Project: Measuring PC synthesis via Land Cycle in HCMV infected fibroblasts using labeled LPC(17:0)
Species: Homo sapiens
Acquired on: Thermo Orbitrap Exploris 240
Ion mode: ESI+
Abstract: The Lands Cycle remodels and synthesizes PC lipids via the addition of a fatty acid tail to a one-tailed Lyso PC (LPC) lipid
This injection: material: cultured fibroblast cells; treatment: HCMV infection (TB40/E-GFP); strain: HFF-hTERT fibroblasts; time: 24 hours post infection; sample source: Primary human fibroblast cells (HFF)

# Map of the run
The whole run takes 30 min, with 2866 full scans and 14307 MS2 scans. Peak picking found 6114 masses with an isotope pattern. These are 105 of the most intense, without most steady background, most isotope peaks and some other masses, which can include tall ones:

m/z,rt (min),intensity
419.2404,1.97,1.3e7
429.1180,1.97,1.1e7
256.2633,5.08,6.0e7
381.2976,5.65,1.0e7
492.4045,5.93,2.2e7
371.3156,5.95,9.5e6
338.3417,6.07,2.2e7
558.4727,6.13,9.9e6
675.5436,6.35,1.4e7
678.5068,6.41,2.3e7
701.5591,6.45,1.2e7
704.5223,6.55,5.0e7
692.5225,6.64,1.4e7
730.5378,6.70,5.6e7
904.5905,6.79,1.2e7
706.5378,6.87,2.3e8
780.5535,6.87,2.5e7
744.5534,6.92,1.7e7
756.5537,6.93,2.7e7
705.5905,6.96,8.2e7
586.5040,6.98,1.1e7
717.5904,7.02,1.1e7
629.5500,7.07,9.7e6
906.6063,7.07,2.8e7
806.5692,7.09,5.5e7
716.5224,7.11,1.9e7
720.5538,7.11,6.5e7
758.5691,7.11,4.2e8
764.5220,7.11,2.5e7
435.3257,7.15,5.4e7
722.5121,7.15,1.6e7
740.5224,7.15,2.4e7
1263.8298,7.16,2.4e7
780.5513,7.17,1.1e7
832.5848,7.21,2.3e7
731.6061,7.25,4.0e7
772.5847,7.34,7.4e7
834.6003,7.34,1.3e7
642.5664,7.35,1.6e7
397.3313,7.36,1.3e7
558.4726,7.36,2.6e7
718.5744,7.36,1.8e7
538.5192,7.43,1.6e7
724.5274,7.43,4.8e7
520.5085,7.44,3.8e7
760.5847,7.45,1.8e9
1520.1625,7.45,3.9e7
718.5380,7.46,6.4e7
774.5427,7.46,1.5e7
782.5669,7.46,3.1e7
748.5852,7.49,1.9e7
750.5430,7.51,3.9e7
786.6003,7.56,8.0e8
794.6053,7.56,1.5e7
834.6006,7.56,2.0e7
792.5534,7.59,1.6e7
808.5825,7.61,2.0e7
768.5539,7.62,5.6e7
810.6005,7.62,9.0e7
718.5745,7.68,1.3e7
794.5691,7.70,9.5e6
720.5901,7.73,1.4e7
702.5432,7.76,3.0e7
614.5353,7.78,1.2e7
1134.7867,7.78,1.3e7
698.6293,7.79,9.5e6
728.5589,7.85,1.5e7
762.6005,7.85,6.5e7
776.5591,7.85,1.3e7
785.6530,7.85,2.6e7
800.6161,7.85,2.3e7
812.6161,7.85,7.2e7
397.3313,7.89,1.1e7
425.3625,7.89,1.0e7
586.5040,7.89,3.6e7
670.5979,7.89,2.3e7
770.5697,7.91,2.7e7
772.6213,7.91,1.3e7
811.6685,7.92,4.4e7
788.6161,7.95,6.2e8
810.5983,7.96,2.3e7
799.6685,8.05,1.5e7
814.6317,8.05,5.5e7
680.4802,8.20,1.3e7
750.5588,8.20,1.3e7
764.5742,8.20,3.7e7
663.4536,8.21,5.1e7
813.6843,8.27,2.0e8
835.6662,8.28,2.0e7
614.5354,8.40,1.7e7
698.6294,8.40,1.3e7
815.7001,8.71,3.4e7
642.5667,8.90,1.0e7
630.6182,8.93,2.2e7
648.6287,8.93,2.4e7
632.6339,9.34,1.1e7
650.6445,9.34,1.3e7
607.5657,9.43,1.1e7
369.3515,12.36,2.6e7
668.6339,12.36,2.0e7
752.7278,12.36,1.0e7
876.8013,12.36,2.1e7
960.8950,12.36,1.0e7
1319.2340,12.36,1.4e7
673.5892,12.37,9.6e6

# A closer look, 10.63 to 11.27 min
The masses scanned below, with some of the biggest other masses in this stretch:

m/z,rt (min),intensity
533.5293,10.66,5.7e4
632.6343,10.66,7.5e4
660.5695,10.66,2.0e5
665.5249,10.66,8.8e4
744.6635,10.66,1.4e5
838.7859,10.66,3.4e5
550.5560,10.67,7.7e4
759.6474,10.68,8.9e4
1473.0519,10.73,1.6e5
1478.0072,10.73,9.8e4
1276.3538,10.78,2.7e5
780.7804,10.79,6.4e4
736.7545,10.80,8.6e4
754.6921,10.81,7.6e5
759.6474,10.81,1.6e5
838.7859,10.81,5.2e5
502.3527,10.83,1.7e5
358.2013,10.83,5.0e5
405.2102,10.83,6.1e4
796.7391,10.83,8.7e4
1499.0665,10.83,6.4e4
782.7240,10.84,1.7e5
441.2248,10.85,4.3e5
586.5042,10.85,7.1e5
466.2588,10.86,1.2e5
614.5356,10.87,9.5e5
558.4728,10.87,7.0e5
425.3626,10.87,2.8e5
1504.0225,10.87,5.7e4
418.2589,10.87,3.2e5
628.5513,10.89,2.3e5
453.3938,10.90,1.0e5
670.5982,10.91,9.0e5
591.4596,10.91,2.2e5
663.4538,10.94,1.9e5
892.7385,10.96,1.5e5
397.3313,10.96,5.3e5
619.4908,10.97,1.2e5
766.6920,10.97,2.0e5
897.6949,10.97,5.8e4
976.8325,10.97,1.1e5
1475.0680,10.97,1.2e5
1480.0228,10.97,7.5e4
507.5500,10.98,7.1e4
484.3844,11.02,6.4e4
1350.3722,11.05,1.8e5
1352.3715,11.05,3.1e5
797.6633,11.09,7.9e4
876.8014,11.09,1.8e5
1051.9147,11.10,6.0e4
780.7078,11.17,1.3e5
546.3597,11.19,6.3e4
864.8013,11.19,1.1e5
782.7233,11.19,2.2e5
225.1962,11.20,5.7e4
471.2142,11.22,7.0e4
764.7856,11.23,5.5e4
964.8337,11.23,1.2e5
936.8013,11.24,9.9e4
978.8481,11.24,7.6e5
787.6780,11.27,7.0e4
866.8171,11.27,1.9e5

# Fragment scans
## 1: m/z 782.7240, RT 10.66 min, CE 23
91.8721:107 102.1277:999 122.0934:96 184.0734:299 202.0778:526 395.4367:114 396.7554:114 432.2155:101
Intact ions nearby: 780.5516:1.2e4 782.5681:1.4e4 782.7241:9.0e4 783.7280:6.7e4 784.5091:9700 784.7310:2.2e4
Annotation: Ion formula probably C48H96NO6+. Confidence 0.68.

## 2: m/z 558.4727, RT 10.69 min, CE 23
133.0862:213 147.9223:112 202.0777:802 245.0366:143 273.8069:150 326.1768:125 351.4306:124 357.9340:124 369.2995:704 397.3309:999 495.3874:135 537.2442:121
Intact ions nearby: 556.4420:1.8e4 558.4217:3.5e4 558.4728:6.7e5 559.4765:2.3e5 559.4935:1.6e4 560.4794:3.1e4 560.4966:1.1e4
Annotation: Fragment formulas: 397.3309 C24H45O4+, 369.2995 C22H41O4+. Ion C32H64NO6+, likely [M+NH4]+ of C32H60O6; structure open. Confidence 0.95.
Chance of each structure for C32H60O6 [M+NH4]+: 2,2-bis(octanoyloxymethyl)butyl decanoate, CCCCCCCCCC(=O)OCC(CC)(COC(=O)CCCCCCC)COC(=O)CCCCCCC (8%); something else (92%)

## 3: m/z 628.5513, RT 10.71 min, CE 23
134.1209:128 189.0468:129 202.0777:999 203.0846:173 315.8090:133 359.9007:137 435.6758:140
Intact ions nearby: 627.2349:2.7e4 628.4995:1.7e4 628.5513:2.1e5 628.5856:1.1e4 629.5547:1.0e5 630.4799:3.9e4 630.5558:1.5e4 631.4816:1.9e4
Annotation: Ion formula probably C37H74NO6+.

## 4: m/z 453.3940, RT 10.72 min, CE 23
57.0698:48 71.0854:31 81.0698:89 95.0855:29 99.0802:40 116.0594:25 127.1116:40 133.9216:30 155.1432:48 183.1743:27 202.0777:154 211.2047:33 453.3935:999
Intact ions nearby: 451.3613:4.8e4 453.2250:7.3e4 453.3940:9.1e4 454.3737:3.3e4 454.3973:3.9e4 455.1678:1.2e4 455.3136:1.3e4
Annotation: Assigned ions: 155.1432 C10H19O+, 81.0698 C6H9+, 57.0698 C4H9+. Ion formula probably C28H53O4+. May be an in-source fragment. Confidence 0.68.

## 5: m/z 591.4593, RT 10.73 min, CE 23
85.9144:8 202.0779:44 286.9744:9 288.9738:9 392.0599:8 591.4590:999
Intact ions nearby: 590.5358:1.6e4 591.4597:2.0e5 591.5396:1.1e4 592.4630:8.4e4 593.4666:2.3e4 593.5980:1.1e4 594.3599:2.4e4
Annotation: Ion formula C34H64NaO6+; adduct and structure open. This ion alone may not settle the call.

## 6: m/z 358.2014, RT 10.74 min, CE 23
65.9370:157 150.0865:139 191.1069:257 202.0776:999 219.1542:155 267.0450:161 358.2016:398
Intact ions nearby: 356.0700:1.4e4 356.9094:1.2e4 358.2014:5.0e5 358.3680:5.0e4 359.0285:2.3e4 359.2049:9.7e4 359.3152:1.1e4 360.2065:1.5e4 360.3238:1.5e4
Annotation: Ion formula probably C21H28NO4+. This scan alone may not settle the call.

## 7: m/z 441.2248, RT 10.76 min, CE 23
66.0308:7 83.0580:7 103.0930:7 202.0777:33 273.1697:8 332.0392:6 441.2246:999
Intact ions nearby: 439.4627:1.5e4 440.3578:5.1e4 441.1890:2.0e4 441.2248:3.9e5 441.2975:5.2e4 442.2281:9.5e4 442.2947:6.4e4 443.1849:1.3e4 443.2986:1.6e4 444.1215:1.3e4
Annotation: Ion formula probably C24H34NaO6+. This ion alone may not settle the call. Confidence 0.71.

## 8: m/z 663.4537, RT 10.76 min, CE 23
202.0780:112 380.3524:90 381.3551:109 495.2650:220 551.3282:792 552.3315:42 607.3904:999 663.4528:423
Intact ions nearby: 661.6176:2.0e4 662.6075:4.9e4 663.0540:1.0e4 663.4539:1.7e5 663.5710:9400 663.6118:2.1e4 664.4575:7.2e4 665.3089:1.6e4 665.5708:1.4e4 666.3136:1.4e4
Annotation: Losses from the precursor: C4H8 to 607.3904. Assigned ions: 607.3904 C38H56O4P+, 551.3282 C34H48O4P+, 495.2650 C30H40O4P+. Likely Tris(2,4-di-tert-butylphenyl)phosphate, CC(C)(C)c1ccc(OP(=O)(Oc2ccc(C(C)(C)C)cc2C(C)(C)C)Oc2ccc(C(C)(C)C)cc2C(C)(C)C)c(C(C)(C)C)c1 (C42H63O4P, [M+H]+). Confidence 0.78. Class: Organic phosphoric acids and derivatives.
Chance of each structure for C42H63O4P [M+H]+: Tris(2,4-di-tert-butylphenyl)phosphate, CC(C)(C)c1ccc(OP(=O)(Oc2ccc(C(C)(C)C)cc2C(C)(C)C)Oc2ccc(C(C)(C)C)cc2C(C)(C)C)c(C(C)(C)C)c1 (78%); something else (22%)

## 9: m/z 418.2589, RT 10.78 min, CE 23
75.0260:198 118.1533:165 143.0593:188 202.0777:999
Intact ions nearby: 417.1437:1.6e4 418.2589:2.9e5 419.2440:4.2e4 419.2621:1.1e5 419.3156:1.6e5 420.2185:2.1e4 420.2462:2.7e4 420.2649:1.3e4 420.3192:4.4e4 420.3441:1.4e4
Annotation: Ion formula probably C24H36NO5+. Confidence 0.60.

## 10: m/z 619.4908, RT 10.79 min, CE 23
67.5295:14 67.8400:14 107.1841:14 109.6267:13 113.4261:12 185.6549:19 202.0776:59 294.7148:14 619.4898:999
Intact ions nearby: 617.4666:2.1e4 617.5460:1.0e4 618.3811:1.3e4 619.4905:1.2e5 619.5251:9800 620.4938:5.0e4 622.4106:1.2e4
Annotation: Ion formula C36H68NaO6+; adduct and structure open. This ion alone may not settle the call.

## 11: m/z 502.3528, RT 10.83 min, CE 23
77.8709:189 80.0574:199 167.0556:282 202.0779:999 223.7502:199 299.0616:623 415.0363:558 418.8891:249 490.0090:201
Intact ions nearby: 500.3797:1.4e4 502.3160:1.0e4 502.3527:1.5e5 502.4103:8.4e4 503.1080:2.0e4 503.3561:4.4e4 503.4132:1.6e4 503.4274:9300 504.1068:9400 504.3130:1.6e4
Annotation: Likely siloxane background ion. This scan alone may not settle the call. Confidence 0.93.

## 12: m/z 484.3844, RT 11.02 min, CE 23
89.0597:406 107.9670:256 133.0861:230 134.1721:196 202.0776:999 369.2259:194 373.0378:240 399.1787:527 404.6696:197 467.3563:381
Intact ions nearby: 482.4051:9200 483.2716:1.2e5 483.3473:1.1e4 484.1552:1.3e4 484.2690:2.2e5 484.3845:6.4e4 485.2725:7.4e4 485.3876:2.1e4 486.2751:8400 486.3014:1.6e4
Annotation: Ion formula probably C24H54NO8+. This spectrum alone may not be enough to confirm it. The spectrum may be mixed.

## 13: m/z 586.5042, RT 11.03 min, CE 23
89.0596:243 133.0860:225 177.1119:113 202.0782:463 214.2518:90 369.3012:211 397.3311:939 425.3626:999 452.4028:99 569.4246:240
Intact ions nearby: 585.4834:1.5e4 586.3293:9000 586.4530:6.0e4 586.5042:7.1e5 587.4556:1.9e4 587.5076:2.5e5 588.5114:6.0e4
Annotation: Peaks explained: 425.3626 C26H49O4+, 397.3311 C24H45O4+. Ion formula probably C34H68NO6+.

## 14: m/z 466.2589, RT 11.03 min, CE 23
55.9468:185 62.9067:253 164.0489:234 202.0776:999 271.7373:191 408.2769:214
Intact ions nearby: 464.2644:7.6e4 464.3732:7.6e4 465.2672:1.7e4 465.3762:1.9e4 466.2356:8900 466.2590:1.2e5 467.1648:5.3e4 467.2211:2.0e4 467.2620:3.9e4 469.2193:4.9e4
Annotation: Tentative formulas, best first: C28H36NO5+ 0.46.

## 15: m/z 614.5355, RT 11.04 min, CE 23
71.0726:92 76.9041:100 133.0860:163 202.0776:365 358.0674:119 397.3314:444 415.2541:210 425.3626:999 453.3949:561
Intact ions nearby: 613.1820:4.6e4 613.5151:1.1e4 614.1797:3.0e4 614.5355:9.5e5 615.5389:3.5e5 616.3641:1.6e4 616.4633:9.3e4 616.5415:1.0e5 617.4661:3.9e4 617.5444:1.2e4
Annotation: Fragment formulas: 453.3949 C28H53O4+, 425.3626 C26H49O4+, 397.3314 C24H45O4+. Ion C36H72NO6+, likely [M+NH4]+ of C36H68O6; structure open. Confidence 0.98. Class: Glycerolipids.

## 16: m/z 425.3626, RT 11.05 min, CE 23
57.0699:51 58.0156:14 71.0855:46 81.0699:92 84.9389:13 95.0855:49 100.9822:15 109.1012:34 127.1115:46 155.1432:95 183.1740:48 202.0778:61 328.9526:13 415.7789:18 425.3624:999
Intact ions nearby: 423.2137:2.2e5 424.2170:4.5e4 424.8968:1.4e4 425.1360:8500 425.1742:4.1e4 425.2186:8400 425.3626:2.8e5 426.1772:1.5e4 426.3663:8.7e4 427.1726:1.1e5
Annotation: Fragment formulas: 155.1432 C10H19O+, 81.0699 C6H9+, 57.0699 C4H9+. Ion formula C26H49O4+; adduct and structure open. May be an in-source fragment. Confidence 1.00.

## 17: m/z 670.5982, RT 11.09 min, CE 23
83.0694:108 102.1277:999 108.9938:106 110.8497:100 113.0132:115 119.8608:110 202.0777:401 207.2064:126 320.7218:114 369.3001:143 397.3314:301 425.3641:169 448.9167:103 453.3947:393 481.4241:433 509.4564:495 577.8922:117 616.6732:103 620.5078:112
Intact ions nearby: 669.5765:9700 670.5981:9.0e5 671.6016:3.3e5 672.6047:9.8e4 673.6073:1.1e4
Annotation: Assigned product ions: 509.4564 C32H61O4+, 481.4241 C30H57O4+. Ion formula C40H80NO6+; adduct and structure open. Confidence 0.97. Class: Glycerolipids.

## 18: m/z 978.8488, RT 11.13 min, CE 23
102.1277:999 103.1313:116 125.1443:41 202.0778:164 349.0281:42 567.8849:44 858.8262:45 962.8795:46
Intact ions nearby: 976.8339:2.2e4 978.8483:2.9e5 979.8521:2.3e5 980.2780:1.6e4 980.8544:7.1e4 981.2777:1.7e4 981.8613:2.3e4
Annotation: Ion formula C63H112NO6+; adduct and structure open. Confidence 0.95.

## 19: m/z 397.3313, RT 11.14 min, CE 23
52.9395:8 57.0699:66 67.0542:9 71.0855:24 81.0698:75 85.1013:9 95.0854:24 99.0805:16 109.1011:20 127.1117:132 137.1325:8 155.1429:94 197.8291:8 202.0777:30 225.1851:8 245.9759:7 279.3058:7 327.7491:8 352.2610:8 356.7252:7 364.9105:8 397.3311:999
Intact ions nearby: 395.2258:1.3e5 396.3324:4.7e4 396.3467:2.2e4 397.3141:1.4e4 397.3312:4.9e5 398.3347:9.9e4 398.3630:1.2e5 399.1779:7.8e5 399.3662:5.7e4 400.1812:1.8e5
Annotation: Assigned ions: 155.1429 C10H19O+, 127.1117 C8H15O+, 81.0698 C6H9+. Ion formula C24H45O4+; adduct and structure open. Confidence 0.99. Class: Fatty Acyls. May be an in-source fragment.

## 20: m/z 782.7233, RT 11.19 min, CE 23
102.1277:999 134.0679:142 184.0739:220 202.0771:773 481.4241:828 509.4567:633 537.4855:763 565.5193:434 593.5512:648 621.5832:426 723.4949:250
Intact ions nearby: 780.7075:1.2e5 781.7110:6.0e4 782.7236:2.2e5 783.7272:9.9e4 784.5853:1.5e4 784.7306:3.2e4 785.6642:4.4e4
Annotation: Fragment formulas: 593.5512 C38H73O4+, 509.4567 C32H61O4+, 481.4241 C30H57O4+. Ion formula C48H96NO6+; adduct and structure open. Confidence 1.00. Class: Glycerolipids.

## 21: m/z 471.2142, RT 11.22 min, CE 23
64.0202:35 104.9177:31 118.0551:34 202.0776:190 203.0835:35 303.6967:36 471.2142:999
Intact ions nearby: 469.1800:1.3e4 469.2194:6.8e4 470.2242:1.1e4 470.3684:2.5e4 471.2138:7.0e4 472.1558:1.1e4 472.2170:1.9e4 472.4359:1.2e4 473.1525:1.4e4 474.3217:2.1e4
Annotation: Tentative formulas, best first: C23H36O8P+ 0.49.

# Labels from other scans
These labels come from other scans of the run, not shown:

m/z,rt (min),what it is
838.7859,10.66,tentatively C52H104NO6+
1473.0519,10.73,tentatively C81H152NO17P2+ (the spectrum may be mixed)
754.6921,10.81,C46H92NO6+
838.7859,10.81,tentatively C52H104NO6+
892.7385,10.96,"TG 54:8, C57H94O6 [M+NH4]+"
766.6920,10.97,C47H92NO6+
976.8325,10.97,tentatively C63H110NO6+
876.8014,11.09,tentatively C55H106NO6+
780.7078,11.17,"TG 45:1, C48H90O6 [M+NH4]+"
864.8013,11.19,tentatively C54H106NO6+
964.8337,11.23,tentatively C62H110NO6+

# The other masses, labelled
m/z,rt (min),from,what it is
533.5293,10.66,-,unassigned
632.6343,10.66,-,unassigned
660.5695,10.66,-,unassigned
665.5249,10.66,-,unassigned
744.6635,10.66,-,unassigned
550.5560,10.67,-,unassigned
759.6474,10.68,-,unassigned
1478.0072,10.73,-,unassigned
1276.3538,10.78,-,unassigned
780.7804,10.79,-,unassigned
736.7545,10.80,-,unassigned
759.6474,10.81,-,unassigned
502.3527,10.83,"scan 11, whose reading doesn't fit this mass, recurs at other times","unassigned (perhaps background, or a peak's tail)"
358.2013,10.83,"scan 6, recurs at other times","tentatively C21H28NO4+ (perhaps background, or a peak's tail)"
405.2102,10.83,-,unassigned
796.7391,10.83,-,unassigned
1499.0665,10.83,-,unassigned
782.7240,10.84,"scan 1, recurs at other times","tentatively C48H96NO6+ (perhaps background, or a peak's tail)"
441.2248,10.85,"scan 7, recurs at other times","tentatively C24H34NaO6+ (perhaps background, or a peak's tail)"
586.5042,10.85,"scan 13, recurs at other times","tentatively C34H68NO6+ (perhaps background, or a peak's tail)"
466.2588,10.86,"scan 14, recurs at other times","unassigned (perhaps background, or a peak's tail)"
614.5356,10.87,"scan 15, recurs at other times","probably C36H68O6 [M+NH4]+ (perhaps background, or a peak's tail)"
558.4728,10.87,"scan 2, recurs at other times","probably C32H60O6 [M+NH4]+ (perhaps background, or a peak's tail)"
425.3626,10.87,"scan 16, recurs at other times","C26H49O4+ (perhaps background, or a peak's tail)"
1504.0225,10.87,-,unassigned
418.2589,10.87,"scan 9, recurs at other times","tentatively C24H36NO5+ (perhaps background, or a peak's tail)"
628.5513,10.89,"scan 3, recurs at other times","tentatively C37H74NO6+ (perhaps background, or a peak's tail)"
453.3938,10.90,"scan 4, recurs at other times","tentatively C28H53O4+ (perhaps background, or a peak's tail)"
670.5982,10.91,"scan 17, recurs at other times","C40H80NO6+ (perhaps background, or a peak's tail)"
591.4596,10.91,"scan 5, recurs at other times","probably C34H64NaO6+ (perhaps background, or a peak's tail)"
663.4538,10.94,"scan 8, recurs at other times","likely Tris(2,4-di-tert-butylphenyl)phosphate, C42H63O4P [M+H]+, usually a lab contaminant (perhaps background, or a peak's tail)"
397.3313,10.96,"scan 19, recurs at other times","C24H45O4+ (perhaps background, or a peak's tail)"
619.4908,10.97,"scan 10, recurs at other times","probably C36H68NaO6+ (perhaps background, or a peak's tail)"
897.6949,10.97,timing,probably [M+Na]+ of the molecule that gives 892.7385 (TG 54:8)
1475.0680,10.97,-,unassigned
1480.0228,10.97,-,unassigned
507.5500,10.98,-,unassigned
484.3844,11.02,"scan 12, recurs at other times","tentatively C24H54NO8+ (the spectrum may be mixed) (perhaps background, or a peak's tail)"
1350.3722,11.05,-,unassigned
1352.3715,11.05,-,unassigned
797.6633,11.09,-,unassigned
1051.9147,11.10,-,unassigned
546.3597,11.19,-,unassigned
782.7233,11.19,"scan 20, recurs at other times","C48H96NO6+ (perhaps background, or a peak's tail)"
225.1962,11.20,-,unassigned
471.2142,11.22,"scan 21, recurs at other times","unassigned (perhaps background, or a peak's tail)"
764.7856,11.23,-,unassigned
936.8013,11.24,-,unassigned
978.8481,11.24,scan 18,C63H112NO6+
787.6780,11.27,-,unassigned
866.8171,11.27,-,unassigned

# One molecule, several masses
- At 10.96 min, 2 masses probably come from one molecule, TG 54:8 (C57H94O6): 892.7385 [M+NH4]+ and 897.6949 [M+Na]+.